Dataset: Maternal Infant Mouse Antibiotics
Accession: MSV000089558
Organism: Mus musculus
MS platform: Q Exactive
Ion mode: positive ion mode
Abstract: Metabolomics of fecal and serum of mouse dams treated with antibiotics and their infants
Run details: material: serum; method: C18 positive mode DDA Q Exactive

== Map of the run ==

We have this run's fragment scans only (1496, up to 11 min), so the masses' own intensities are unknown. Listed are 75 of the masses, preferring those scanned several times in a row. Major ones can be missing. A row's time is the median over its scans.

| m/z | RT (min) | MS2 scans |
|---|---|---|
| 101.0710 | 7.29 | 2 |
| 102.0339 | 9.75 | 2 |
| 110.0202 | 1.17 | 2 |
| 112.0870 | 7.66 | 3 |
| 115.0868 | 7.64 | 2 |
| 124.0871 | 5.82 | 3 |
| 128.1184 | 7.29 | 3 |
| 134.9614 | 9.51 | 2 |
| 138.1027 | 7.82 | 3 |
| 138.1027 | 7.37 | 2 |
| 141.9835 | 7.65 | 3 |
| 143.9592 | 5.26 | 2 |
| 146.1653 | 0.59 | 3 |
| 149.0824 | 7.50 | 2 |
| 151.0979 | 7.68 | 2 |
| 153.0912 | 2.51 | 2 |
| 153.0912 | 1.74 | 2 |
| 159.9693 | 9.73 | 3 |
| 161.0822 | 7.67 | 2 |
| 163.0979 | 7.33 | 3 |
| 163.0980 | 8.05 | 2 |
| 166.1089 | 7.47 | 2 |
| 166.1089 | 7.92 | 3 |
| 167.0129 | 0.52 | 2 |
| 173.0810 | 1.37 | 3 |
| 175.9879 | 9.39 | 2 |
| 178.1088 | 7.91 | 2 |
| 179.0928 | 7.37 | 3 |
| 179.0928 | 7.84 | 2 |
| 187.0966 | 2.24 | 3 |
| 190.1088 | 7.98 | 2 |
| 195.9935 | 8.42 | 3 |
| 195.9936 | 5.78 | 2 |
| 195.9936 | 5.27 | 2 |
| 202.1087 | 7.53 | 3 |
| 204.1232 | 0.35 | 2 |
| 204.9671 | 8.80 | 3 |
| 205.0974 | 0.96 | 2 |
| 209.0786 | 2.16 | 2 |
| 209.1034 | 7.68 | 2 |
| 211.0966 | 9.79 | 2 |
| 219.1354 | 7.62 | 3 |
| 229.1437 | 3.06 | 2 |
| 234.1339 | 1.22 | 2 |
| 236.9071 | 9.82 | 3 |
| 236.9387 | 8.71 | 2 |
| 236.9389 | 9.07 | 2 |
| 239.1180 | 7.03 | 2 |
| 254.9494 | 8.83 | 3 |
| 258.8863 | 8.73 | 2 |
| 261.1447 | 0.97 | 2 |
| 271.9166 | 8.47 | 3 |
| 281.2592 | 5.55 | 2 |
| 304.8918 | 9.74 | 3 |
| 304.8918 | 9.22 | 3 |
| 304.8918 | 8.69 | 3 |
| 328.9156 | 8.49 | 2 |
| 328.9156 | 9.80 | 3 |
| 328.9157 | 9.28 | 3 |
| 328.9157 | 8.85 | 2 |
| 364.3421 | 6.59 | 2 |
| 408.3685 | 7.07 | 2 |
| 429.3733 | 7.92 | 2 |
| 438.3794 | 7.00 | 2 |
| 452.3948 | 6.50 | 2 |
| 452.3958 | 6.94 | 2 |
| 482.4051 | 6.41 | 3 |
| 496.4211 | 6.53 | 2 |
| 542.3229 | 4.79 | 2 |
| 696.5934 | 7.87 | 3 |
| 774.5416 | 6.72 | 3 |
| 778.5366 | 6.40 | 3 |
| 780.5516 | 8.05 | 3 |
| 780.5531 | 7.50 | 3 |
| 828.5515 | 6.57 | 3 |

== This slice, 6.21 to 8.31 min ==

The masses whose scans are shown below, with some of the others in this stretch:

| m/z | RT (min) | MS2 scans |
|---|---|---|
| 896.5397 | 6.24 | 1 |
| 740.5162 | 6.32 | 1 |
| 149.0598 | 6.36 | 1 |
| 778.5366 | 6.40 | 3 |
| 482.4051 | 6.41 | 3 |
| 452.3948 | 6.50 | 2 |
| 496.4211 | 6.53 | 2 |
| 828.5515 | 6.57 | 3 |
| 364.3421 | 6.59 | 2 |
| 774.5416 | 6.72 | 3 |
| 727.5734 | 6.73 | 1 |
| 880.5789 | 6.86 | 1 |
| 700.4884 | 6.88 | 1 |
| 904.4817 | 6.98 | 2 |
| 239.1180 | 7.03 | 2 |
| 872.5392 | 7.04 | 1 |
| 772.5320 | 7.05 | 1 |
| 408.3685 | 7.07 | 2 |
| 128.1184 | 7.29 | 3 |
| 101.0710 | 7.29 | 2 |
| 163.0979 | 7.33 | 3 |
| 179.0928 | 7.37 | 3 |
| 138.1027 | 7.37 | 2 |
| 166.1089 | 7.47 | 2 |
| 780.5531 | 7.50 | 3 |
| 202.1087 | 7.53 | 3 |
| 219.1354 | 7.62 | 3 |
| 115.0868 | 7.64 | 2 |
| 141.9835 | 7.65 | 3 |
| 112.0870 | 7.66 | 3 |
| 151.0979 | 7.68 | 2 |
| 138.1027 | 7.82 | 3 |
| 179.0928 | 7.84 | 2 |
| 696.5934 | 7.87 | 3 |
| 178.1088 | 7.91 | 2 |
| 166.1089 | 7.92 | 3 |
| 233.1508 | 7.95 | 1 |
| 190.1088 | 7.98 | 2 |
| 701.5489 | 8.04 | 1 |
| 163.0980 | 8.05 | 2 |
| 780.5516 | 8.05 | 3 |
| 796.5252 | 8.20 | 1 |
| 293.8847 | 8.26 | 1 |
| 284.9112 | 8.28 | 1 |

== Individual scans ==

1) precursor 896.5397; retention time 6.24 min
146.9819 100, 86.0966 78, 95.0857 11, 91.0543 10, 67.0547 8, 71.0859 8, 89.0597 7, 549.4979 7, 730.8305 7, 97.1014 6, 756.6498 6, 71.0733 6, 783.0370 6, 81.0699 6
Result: Low-mass fragments fit 97.1014 C7H13+, 95.0857 C7H11+, 91.0543 C7H7+, 89.0597 C4H9O2+, 86.0966 C5H12N+, 81.0699 C6H9+, 71.0859 C5H11+, 67.0547 C5H7+. Possible markers: 86.0966 (leucine or isoleucine immonium).

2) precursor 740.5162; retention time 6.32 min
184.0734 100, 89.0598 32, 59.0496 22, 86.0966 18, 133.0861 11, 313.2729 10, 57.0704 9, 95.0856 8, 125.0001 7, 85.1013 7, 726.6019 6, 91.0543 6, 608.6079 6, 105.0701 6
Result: Low-mass fragments fit 133.0861 C6H13O3+, 105.0701 C8H9+, 95.0856 C7H11+, 91.0543 C7H7+, 89.0598 C4H9O2+, 86.0966 C5H12N+, 85.1013 C6H13+, 59.0496 C3H7O+, 57.0704 C4H9+. Possible markers: 89.0598 (polyethylene glycol unit).

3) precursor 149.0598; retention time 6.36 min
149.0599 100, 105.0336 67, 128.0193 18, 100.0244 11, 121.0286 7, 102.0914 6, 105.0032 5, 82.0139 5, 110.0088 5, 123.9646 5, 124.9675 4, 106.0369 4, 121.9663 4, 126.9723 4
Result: Likely formula C9H8O2 ([M+H]+, ion C9H9O2+).
Ranked candidates for C9H8O2 [M+H]+: Vinyl benzoate, C=COC(=O)c1ccccc1: 0.32; 4,5-dihydrochromen-8-one, O=C1C=CCC2=C1OC=CC2: 0.03; none of these: 0.65
Peak formulas, by exact mass: 105.0336 = C7H5O+ (C2H4O lost); 121.0286 = C7H5O2+ (C2H4 lost); 149.0599 = C9H9O2+ precursor

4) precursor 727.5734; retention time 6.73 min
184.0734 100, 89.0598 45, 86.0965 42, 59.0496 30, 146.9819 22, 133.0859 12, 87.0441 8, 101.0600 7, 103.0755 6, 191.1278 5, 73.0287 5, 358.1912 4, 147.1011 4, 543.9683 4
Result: Ion formula probably C39H81N2NaO6P+. This ion alone may not settle the call.
Peak formulas, by exact mass: 59.0496 = C3H7O+; 73.0287 = C3H5O2+; 86.0965 = C5H12N+; 87.0441 = C4H7O2+; 101.0600 = C5H9O2+; 103.0755 = C5H11O2+; 146.9819 = C2H5NaO4P+; 147.1011 = C7H15O3+

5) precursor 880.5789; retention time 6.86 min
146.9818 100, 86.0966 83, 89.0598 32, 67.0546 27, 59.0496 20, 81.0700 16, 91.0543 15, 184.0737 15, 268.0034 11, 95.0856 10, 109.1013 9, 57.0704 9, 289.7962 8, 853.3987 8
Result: Low-mass fragments fit 109.1013 C8H13+, 95.0856 C7H11+, 91.0543 C7H7+, 89.0598 C4H9O2+, 86.0966 C5H12N+, 81.0700 C6H9+, 67.0546 C5H7+, 59.0496 C3H7O+, 57.0704 C4H9+. Possible markers: 89.0598 (polyethylene glycol unit).

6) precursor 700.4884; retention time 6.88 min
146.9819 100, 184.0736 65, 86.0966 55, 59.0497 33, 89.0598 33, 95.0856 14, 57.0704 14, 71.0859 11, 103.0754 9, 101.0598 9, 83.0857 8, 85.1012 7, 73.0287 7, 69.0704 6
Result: Likely formula C36H72NO8P ([M+Na]+, ion C36H72NNaO8P+). Likely class: Glycerophospholipids.
Peak formulas, by exact mass: 57.0704 = C4H9+; 59.0497 = C3H7O+; 69.0704 = C5H9+; 71.0859 = C5H11+; 73.0287 = C3H5O2+; 83.0857 = C6H11+; 85.1012 = C6H13+; 86.0966 = C5H12N+; 95.0856 = C7H11+; 101.0598 = C5H9O2+; 103.0754 = C5H11O2+; 146.9819 = C2H5NaO4P+

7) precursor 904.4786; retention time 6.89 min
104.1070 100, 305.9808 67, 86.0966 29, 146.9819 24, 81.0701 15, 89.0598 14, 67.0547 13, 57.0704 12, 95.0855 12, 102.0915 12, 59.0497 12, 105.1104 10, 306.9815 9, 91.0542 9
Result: Low-mass fragments fit 104.1070 C5H14NO+, 102.0915 C5H12NO+, 95.0855 C7H11+, 91.0542 C7H7+, 89.0598 C4H9O2+, 86.0966 C5H12N+, 81.0701 C6H9+, 67.0547 C5H7+, 59.0497 C3H7O+, 57.0704 C4H9+. Possible markers: 104.1070 (choline), 86.0966 (leucine or isoleucine immonium).

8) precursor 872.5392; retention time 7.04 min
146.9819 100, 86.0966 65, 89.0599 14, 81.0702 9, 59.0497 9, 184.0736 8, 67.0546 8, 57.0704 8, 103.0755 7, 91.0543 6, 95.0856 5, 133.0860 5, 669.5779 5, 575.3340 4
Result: Low-mass fragments fit 103.0755 C5H11O2+, 91.0543 C7H7+, 89.0599 C4H9O2+, 86.0966 C5H12N+, 81.0702 C6H9+, 67.0546 C5H7+, 59.0497 C3H7O+, 57.0704 C4H9+.

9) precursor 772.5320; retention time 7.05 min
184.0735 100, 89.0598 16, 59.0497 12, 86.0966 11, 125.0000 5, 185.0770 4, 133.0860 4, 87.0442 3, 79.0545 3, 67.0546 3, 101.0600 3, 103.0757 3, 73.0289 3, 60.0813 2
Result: Low-mass fragments fit 89.0598 C4H9O2+, 86.0966 C5H12N+, 59.0497 C3H7O+. Possible markers: 89.0598 (polyethylene glycol unit).

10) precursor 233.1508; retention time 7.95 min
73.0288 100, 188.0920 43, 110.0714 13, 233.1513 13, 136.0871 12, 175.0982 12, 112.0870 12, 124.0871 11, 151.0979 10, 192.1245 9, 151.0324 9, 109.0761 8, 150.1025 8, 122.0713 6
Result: Composition C11H17N6+; not identified further. This ion alone may not settle the call.

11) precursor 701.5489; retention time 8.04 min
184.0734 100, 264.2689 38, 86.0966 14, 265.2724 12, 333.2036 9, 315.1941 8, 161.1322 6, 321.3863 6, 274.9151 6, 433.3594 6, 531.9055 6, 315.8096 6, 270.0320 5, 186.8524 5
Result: Low-mass fragments fit 161.1322 C12H17+, 86.0966 C5H12N+.

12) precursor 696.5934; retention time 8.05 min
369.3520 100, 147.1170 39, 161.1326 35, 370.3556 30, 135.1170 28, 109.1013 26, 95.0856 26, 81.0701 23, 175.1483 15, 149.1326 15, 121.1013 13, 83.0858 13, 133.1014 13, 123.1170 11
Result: Likely formula C45H74O4 ([M+NH4]+, ion C45H78NO4+). Likely class: Steroids and steroid derivatives.
Peak formulas, by exact mass: 81.0701 = C6H9+; 83.0858 = C6H11+; 95.0856 = C7H11+; 109.1013 = C8H13+; 121.1013 = C9H13+; 123.1170 = C9H15+; 133.1014 = C10H13+; 135.1170 = C10H15+; 147.1170 = C11H15+; 149.1326 = C11H17+; 161.1326 = C12H17+; 175.1483 = C13H19+; 369.3520 = C27H45+

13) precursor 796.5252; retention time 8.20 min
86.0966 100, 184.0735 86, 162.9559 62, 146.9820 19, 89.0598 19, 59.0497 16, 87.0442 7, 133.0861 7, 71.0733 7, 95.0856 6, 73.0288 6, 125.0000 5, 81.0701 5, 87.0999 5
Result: Low-mass fragments fit 133.0861 C6H13O3+, 95.0856 C7H11+, 89.0598 C4H9O2+, 87.0442 C4H7O2+, 86.0966 C5H12N+, 81.0701 C6H9+, 73.0288 C3H5O2+. Possible markers: 89.0598 (polyethylene glycol unit).

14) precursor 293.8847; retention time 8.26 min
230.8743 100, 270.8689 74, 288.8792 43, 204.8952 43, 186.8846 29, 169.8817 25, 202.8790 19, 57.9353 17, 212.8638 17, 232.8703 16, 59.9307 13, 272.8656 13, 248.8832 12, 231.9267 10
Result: Likely inorganic or metal-containing ion.

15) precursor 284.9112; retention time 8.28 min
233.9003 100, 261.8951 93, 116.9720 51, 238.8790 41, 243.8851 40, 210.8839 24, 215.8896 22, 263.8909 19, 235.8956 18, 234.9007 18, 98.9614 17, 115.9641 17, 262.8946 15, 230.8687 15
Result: Likely inorganic or metal-containing ion.

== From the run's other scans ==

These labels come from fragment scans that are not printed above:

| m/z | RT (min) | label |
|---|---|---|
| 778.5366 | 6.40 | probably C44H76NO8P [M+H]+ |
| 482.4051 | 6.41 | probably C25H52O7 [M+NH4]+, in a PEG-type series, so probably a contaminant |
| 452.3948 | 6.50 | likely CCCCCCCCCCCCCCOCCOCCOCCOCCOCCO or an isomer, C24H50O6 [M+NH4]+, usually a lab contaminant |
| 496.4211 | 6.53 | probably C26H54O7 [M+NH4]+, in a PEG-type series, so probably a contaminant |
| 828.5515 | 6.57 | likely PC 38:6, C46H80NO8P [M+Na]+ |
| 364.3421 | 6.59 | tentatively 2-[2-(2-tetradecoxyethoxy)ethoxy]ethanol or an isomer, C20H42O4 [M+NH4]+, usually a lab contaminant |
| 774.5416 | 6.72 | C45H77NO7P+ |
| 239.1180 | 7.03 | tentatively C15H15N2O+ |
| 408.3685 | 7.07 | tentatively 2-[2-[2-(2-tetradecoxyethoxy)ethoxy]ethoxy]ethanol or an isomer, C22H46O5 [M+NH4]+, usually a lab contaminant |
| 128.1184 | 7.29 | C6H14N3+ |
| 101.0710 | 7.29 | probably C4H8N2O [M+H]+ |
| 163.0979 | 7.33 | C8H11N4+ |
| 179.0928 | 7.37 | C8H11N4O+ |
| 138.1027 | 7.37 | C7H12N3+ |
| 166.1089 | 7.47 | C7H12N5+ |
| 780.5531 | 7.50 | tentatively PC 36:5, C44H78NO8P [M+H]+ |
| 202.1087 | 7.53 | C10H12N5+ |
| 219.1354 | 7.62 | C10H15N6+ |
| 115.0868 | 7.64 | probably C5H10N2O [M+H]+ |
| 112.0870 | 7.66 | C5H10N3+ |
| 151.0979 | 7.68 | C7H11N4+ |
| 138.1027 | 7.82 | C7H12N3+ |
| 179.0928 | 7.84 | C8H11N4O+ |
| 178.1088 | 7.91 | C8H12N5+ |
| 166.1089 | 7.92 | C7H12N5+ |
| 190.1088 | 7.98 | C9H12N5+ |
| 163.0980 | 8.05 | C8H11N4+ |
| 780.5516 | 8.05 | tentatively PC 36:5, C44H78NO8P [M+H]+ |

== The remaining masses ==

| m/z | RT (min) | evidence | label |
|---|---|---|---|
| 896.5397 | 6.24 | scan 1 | unassigned |
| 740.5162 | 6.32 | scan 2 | unassigned |
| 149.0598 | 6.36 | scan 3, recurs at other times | probably C9H8O2 [M+H]+ (perhaps background, or a peak's tail) |
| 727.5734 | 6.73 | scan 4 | tentatively C39H81N2NaO6P+ |
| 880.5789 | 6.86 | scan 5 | unassigned |
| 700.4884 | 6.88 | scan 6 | probably C36H72NO8P [M+Na]+ |
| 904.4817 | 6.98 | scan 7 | unassigned |
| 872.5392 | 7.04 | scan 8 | unassigned |
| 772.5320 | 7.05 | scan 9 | unassigned |
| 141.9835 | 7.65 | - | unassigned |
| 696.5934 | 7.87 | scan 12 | probably C45H74O4 [M+NH4]+ |
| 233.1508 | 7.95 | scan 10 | probably C11H17N6+ |
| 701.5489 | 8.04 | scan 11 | unassigned |
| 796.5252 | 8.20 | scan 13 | unassigned |
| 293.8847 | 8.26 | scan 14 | probably an inorganic or metal-containing ion |
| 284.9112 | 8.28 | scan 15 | probably an inorganic or metal-containing ion |